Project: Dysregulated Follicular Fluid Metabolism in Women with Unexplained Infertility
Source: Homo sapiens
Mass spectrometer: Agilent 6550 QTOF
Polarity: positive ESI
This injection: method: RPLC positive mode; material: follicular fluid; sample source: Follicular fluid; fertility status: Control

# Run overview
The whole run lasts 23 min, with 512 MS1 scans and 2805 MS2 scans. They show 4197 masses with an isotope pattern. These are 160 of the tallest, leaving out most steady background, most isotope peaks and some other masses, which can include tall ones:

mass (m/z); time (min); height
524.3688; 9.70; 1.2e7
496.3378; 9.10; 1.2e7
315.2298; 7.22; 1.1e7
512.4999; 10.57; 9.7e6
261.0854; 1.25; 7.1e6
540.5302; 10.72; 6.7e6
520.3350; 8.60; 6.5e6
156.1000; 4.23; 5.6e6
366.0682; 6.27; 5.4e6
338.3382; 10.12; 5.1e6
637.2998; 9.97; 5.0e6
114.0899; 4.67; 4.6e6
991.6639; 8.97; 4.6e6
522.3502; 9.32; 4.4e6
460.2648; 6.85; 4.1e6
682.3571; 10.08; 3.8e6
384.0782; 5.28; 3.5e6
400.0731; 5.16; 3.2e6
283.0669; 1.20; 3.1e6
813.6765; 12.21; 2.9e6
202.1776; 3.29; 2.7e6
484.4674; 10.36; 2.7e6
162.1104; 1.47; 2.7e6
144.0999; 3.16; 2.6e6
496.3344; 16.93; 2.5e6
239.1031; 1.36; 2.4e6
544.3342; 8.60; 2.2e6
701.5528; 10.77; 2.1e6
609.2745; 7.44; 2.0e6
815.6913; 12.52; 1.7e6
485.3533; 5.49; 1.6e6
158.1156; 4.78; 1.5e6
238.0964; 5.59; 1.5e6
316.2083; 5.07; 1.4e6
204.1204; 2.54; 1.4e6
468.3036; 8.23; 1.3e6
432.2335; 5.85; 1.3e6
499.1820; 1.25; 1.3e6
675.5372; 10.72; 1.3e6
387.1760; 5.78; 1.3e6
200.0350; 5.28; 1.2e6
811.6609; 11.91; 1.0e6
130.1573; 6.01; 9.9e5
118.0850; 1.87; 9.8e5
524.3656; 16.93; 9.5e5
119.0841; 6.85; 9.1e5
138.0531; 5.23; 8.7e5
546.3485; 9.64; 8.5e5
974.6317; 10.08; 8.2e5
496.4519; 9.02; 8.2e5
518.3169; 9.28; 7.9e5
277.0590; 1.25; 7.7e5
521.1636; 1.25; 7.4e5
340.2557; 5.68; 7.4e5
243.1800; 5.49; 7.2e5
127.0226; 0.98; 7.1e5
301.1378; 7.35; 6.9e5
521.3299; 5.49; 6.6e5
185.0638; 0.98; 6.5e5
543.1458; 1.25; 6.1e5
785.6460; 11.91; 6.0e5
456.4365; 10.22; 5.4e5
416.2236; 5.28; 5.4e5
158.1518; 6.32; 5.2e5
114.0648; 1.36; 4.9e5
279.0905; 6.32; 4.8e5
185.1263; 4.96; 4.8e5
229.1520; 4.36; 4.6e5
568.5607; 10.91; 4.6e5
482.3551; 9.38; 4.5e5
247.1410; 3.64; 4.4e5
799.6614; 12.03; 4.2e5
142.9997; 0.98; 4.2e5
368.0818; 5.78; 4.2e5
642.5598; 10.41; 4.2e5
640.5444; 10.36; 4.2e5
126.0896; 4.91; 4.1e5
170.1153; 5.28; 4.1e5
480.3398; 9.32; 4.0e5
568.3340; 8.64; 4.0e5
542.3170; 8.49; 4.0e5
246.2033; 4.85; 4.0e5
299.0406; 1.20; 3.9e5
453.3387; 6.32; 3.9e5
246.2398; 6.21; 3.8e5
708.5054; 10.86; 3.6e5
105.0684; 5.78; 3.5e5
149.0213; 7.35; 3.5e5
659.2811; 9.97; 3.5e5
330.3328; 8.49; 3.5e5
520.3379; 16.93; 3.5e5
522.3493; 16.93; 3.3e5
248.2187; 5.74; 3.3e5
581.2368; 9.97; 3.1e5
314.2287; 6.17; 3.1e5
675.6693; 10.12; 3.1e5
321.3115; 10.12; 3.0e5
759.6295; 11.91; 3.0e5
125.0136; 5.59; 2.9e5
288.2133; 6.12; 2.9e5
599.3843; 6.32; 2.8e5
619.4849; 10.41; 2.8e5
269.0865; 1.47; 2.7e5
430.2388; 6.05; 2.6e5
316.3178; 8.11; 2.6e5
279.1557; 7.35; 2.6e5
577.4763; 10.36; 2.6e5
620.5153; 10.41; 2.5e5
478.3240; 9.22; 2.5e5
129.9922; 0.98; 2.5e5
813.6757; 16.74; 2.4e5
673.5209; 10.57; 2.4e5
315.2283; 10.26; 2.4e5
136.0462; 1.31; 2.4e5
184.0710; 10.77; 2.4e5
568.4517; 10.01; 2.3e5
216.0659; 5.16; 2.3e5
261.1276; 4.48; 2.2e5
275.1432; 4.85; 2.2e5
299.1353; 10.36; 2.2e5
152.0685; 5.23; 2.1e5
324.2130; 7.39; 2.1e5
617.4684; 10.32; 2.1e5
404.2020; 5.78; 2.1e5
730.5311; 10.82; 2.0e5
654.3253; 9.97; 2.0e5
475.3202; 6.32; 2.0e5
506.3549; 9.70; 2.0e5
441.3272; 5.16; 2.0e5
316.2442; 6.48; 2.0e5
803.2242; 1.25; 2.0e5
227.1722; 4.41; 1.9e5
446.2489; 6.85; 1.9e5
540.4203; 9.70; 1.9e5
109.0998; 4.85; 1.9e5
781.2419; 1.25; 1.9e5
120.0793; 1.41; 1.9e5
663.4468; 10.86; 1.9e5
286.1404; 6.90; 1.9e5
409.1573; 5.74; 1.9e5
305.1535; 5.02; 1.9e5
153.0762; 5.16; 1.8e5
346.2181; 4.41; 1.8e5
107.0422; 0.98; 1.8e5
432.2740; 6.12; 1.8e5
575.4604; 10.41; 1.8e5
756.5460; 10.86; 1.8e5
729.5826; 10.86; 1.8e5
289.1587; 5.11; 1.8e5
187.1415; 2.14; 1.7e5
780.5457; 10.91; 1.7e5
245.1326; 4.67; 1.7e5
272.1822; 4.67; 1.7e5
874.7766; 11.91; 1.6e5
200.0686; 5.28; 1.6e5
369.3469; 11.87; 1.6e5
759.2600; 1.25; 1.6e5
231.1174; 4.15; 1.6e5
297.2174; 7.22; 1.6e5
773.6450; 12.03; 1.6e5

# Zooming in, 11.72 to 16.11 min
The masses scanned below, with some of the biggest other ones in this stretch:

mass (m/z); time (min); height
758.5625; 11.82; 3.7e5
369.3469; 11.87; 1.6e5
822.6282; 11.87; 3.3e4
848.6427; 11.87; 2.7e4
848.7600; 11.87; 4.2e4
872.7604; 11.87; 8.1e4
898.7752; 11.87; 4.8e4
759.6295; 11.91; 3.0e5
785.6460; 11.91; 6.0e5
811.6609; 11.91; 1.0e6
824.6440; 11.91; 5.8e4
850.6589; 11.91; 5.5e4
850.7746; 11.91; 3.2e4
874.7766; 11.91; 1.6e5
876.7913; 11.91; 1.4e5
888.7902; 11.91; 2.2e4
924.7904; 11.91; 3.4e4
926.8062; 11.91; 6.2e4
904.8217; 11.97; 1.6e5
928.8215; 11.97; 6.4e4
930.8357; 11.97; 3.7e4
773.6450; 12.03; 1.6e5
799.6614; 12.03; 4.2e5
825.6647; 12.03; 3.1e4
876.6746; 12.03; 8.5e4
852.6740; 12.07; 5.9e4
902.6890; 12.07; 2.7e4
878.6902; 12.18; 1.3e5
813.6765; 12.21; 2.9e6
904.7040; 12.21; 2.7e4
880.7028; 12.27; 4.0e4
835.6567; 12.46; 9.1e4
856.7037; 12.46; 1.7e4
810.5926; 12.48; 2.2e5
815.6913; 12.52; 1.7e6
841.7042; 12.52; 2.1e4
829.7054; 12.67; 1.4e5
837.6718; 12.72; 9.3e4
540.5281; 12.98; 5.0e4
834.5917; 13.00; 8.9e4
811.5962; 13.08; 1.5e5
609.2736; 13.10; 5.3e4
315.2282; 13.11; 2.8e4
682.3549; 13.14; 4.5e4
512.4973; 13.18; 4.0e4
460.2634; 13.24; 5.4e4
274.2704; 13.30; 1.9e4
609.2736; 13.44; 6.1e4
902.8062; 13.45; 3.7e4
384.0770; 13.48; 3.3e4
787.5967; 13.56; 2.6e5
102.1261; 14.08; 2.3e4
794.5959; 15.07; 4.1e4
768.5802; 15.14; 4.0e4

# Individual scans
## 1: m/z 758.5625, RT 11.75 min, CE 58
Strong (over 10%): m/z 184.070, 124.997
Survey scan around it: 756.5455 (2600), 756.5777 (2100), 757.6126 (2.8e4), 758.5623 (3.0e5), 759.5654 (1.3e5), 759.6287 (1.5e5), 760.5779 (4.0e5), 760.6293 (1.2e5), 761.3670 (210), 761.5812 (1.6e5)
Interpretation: The ion is C42H81NO8P+. Likely class: Glycerophospholipids.

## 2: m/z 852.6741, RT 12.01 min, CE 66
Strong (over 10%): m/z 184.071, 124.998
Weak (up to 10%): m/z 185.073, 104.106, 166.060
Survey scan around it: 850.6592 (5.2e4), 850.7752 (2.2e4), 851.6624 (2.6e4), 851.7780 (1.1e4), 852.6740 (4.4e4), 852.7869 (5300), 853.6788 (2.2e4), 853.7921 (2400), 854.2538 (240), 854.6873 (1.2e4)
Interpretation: Lipid: PC O-42:4 (C50H94NO7P, [M+H]+). Only the total of carbons and double bonds is known.
Annotated peaks:
- 104.106 C5H14NO+
- 124.998 C2H6O4P+

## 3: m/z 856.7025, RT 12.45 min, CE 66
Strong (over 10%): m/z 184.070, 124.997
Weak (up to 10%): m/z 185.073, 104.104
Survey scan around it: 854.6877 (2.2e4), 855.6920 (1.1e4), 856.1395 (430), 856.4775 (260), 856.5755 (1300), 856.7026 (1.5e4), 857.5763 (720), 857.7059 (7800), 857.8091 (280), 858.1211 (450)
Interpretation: Best ion formula, uncertain: C50H97NO7P+. What was isolated is the M+2 isotope of that ion.

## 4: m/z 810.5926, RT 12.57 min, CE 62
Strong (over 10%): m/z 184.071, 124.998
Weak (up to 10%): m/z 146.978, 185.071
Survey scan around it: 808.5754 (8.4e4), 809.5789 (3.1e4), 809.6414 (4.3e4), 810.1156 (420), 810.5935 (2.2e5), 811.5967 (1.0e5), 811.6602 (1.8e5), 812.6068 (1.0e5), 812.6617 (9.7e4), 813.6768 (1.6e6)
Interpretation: The ion is C46H85NO8P+.

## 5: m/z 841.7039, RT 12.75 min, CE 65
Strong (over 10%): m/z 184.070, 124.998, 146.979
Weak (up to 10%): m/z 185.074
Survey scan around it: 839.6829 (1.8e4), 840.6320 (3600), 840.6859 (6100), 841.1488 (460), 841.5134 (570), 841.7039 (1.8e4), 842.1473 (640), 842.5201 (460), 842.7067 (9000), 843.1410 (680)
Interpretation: The ion is C49H98N2O6P+. This scan alone may not settle the call.

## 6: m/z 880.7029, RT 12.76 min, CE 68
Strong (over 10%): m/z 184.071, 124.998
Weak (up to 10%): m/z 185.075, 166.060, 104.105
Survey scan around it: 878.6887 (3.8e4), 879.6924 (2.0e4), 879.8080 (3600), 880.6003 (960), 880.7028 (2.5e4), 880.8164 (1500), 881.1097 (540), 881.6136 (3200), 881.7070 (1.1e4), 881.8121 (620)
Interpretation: The ion is C52H99NO7P+.
Annotated peaks:
- 124.998 C2H6O4P+

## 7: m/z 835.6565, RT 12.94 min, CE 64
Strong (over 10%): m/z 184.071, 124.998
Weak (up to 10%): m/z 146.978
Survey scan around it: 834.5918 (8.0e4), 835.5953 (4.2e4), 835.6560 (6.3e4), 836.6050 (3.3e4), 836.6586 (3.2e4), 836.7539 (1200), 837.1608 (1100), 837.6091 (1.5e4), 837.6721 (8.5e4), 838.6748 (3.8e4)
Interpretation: The ion is C47H93N2NaO6P+. Likely class: Sphingolipids. Another ion of the same compound would help confirm this.

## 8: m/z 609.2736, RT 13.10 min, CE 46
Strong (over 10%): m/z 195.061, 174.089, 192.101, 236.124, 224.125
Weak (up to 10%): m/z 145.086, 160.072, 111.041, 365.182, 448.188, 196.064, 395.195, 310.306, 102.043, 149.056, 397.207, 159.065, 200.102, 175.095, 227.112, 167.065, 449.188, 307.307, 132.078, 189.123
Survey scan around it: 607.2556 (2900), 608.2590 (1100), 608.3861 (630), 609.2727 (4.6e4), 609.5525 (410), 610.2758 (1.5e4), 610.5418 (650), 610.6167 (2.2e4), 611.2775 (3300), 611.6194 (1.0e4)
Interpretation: The ion is C33H41N2O9+. This scan alone may not settle the call.

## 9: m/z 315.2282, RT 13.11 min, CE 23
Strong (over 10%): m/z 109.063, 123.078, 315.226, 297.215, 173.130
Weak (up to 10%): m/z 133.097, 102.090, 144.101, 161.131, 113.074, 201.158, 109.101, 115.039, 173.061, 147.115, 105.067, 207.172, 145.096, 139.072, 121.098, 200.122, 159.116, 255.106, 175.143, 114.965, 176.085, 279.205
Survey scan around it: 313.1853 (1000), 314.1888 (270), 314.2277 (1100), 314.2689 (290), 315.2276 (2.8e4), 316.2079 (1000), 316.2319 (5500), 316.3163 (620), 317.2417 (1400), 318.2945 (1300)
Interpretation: The ion is C21H31O2+. This scan alone may not settle the call. Some main peaks are unassigned, so the spectrum may be mixed.

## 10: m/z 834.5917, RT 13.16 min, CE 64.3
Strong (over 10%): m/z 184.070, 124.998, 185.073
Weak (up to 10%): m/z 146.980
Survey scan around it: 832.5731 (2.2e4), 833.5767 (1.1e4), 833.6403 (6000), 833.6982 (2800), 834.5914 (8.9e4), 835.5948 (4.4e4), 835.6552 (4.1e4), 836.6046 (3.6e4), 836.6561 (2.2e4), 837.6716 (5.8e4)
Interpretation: The ion is C48H85NO8P+. This scan alone may not settle the call.

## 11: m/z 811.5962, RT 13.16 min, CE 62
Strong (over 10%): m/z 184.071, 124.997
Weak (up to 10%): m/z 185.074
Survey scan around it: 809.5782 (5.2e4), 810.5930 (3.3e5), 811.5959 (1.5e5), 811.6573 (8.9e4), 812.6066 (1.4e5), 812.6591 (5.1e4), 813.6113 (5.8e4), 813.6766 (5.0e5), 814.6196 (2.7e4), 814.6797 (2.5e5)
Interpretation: The ion is C46H85NO8P+. Likely class: Glycerophospholipids. What was isolated is the M+1 isotope of that ion.

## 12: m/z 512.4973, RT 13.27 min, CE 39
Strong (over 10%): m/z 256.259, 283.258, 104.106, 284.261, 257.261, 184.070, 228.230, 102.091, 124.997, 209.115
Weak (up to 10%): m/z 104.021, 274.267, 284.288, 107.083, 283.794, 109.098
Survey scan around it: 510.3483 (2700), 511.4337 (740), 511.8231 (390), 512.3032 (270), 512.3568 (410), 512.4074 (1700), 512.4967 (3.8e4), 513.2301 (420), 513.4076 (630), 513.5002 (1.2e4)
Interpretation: Small ions: 104.106 C5H14NO+, 102.091 C5H12NO+. Possible markers: 104.106 (choline). Formula: undetermined. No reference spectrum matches.

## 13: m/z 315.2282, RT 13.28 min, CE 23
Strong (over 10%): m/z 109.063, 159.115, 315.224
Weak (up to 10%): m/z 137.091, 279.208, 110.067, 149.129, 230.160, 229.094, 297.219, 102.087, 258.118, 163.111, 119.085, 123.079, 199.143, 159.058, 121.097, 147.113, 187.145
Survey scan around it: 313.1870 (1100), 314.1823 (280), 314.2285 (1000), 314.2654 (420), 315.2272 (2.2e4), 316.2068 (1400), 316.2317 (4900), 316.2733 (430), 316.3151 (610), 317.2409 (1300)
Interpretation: Best ion formula, uncertain: C21H31O2+. Likely class: Steroids and steroid derivatives.
Annotated peaks:
- 109.063 C7H9O+
- 119.085 C9H11+
- 123.079 C8H11O+
- 159.115 C12H15+
- 163.111 C11H15O+
- 279.208 C21H27+ (2 H2O lost)
- 297.219 C21H29O+ (H2O lost)

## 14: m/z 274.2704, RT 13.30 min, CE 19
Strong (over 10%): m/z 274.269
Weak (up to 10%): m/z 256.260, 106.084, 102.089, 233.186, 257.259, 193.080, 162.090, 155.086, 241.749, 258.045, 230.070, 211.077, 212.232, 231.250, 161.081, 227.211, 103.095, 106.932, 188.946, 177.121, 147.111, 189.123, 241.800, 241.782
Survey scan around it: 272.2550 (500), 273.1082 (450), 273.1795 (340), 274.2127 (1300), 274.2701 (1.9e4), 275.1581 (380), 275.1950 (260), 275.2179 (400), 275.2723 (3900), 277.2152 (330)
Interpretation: Mass differences fit H2O to 256.260. Formula: undetermined. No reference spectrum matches.

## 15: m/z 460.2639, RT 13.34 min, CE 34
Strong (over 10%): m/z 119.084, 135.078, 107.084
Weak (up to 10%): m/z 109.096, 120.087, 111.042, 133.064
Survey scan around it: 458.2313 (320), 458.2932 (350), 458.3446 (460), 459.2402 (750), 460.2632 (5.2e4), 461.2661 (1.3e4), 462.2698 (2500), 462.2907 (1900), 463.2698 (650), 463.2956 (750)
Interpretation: The ion is C26H38NO6+. This scan alone may not settle the call. Some main peaks are unassigned, so the spectrum may be mixed.

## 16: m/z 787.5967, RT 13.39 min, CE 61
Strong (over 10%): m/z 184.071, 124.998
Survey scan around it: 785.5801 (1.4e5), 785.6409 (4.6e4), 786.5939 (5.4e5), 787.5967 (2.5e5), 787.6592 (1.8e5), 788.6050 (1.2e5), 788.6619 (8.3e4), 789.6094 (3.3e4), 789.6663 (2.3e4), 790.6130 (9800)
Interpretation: The ion is C44H85NO8P+. What was isolated is the M+1 isotope of that ion.

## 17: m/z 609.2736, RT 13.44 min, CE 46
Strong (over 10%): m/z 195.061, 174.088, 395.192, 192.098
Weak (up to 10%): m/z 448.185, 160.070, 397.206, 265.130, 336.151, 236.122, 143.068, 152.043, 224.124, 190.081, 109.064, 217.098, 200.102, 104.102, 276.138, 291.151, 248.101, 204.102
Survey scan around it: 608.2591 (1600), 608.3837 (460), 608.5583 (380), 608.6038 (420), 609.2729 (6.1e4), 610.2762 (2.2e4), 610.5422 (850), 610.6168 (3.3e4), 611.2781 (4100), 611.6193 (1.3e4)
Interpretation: The ion is C33H41N2O9+. Likely class: Corynanthean-type alkaloids.
Annotated peaks:
- 109.064 C7H9O+
- 265.130 C17H17N2O+
- 395.192 C23H27N2O4+
- 448.185 C30H26NO3+

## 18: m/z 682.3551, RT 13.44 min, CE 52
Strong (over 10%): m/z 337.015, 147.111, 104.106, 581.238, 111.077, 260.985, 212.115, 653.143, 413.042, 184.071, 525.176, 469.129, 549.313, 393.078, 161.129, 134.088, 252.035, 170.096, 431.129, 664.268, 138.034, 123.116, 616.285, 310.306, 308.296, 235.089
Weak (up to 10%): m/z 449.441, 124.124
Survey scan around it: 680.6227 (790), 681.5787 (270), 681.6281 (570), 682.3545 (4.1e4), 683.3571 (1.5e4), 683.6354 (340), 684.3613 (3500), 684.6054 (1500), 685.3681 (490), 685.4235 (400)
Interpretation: Small ions: 170.096 C12H12N+, 147.111 C6H15N2O2+, 123.116 C9H15+, 104.106 C5H14NO+. Possible markers: 104.106 (choline). Formula: undetermined. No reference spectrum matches.

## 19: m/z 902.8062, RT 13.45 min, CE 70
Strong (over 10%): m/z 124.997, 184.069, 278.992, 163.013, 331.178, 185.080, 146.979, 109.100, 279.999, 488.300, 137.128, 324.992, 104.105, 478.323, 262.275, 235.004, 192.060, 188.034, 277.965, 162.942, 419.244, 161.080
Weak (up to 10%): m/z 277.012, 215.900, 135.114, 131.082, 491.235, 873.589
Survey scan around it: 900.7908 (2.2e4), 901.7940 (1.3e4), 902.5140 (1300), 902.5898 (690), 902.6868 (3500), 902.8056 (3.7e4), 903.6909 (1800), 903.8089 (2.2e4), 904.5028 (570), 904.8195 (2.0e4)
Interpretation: The ion is C57H108NO6+. This scan alone may not settle the call.

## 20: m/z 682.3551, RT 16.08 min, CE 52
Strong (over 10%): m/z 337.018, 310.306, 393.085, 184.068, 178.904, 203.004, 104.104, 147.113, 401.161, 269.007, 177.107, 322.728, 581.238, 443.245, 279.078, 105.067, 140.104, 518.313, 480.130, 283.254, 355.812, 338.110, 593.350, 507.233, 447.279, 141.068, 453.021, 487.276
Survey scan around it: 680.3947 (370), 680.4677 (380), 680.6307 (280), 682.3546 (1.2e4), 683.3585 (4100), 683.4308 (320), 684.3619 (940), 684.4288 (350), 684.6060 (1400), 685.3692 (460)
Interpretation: Small ions: 141.068 C11H9+. Formula: undetermined. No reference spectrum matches.

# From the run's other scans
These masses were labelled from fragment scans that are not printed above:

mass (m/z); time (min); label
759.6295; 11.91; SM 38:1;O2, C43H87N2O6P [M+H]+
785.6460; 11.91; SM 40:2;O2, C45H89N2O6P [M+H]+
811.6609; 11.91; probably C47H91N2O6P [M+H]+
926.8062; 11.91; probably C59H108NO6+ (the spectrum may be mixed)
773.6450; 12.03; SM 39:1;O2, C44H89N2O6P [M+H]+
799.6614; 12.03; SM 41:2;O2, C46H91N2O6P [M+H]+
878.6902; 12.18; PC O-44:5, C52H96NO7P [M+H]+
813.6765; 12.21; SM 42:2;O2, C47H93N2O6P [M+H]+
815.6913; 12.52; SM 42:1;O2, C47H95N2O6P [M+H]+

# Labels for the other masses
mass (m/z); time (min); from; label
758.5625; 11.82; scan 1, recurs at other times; C42H81NO8P+ (perhaps background, or a peak's tail)
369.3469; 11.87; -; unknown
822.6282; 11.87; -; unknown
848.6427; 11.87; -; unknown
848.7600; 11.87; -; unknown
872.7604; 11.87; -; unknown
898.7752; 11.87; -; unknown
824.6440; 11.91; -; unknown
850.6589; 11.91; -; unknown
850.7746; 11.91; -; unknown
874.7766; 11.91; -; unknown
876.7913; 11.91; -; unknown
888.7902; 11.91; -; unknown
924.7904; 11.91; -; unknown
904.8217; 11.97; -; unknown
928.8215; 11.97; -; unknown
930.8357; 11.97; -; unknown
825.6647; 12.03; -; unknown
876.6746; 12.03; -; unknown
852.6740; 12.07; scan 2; PC O-42:4, C50H94NO7P [M+H]+
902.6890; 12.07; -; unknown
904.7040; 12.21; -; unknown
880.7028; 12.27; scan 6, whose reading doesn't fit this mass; unknown
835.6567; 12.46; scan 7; probably C47H93N2NaO6P+
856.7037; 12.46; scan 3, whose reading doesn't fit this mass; unknown
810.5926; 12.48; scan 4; C46H85NO8P+
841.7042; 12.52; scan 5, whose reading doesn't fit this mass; unknown
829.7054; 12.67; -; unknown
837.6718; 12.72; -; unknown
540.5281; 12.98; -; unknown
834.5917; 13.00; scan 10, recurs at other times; probably C48H85NO8P+ (perhaps background, or a peak's tail)
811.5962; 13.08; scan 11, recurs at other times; perhaps an isotope peak of C46H85NO8P+ (perhaps background, or a peak's tail)
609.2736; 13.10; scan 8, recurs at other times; probably C33H41N2O9+ (perhaps background, or a peak's tail)
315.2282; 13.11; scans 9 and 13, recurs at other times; probably C21H31O2+ (the spectrum may be mixed) (perhaps background, or a peak's tail)
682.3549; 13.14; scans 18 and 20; unknown
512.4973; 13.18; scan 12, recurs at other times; unknown (perhaps background, or a peak's tail)
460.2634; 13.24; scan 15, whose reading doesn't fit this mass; unknown
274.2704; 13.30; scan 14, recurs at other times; unknown (perhaps background, or a peak's tail)
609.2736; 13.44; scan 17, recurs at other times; C33H41N2O9+ (perhaps background, or a peak's tail)
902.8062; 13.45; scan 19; probably C57H108NO6+
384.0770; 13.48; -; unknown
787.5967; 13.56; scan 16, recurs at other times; perhaps an isotope peak of C44H85NO8P+ (perhaps background, or a peak's tail)
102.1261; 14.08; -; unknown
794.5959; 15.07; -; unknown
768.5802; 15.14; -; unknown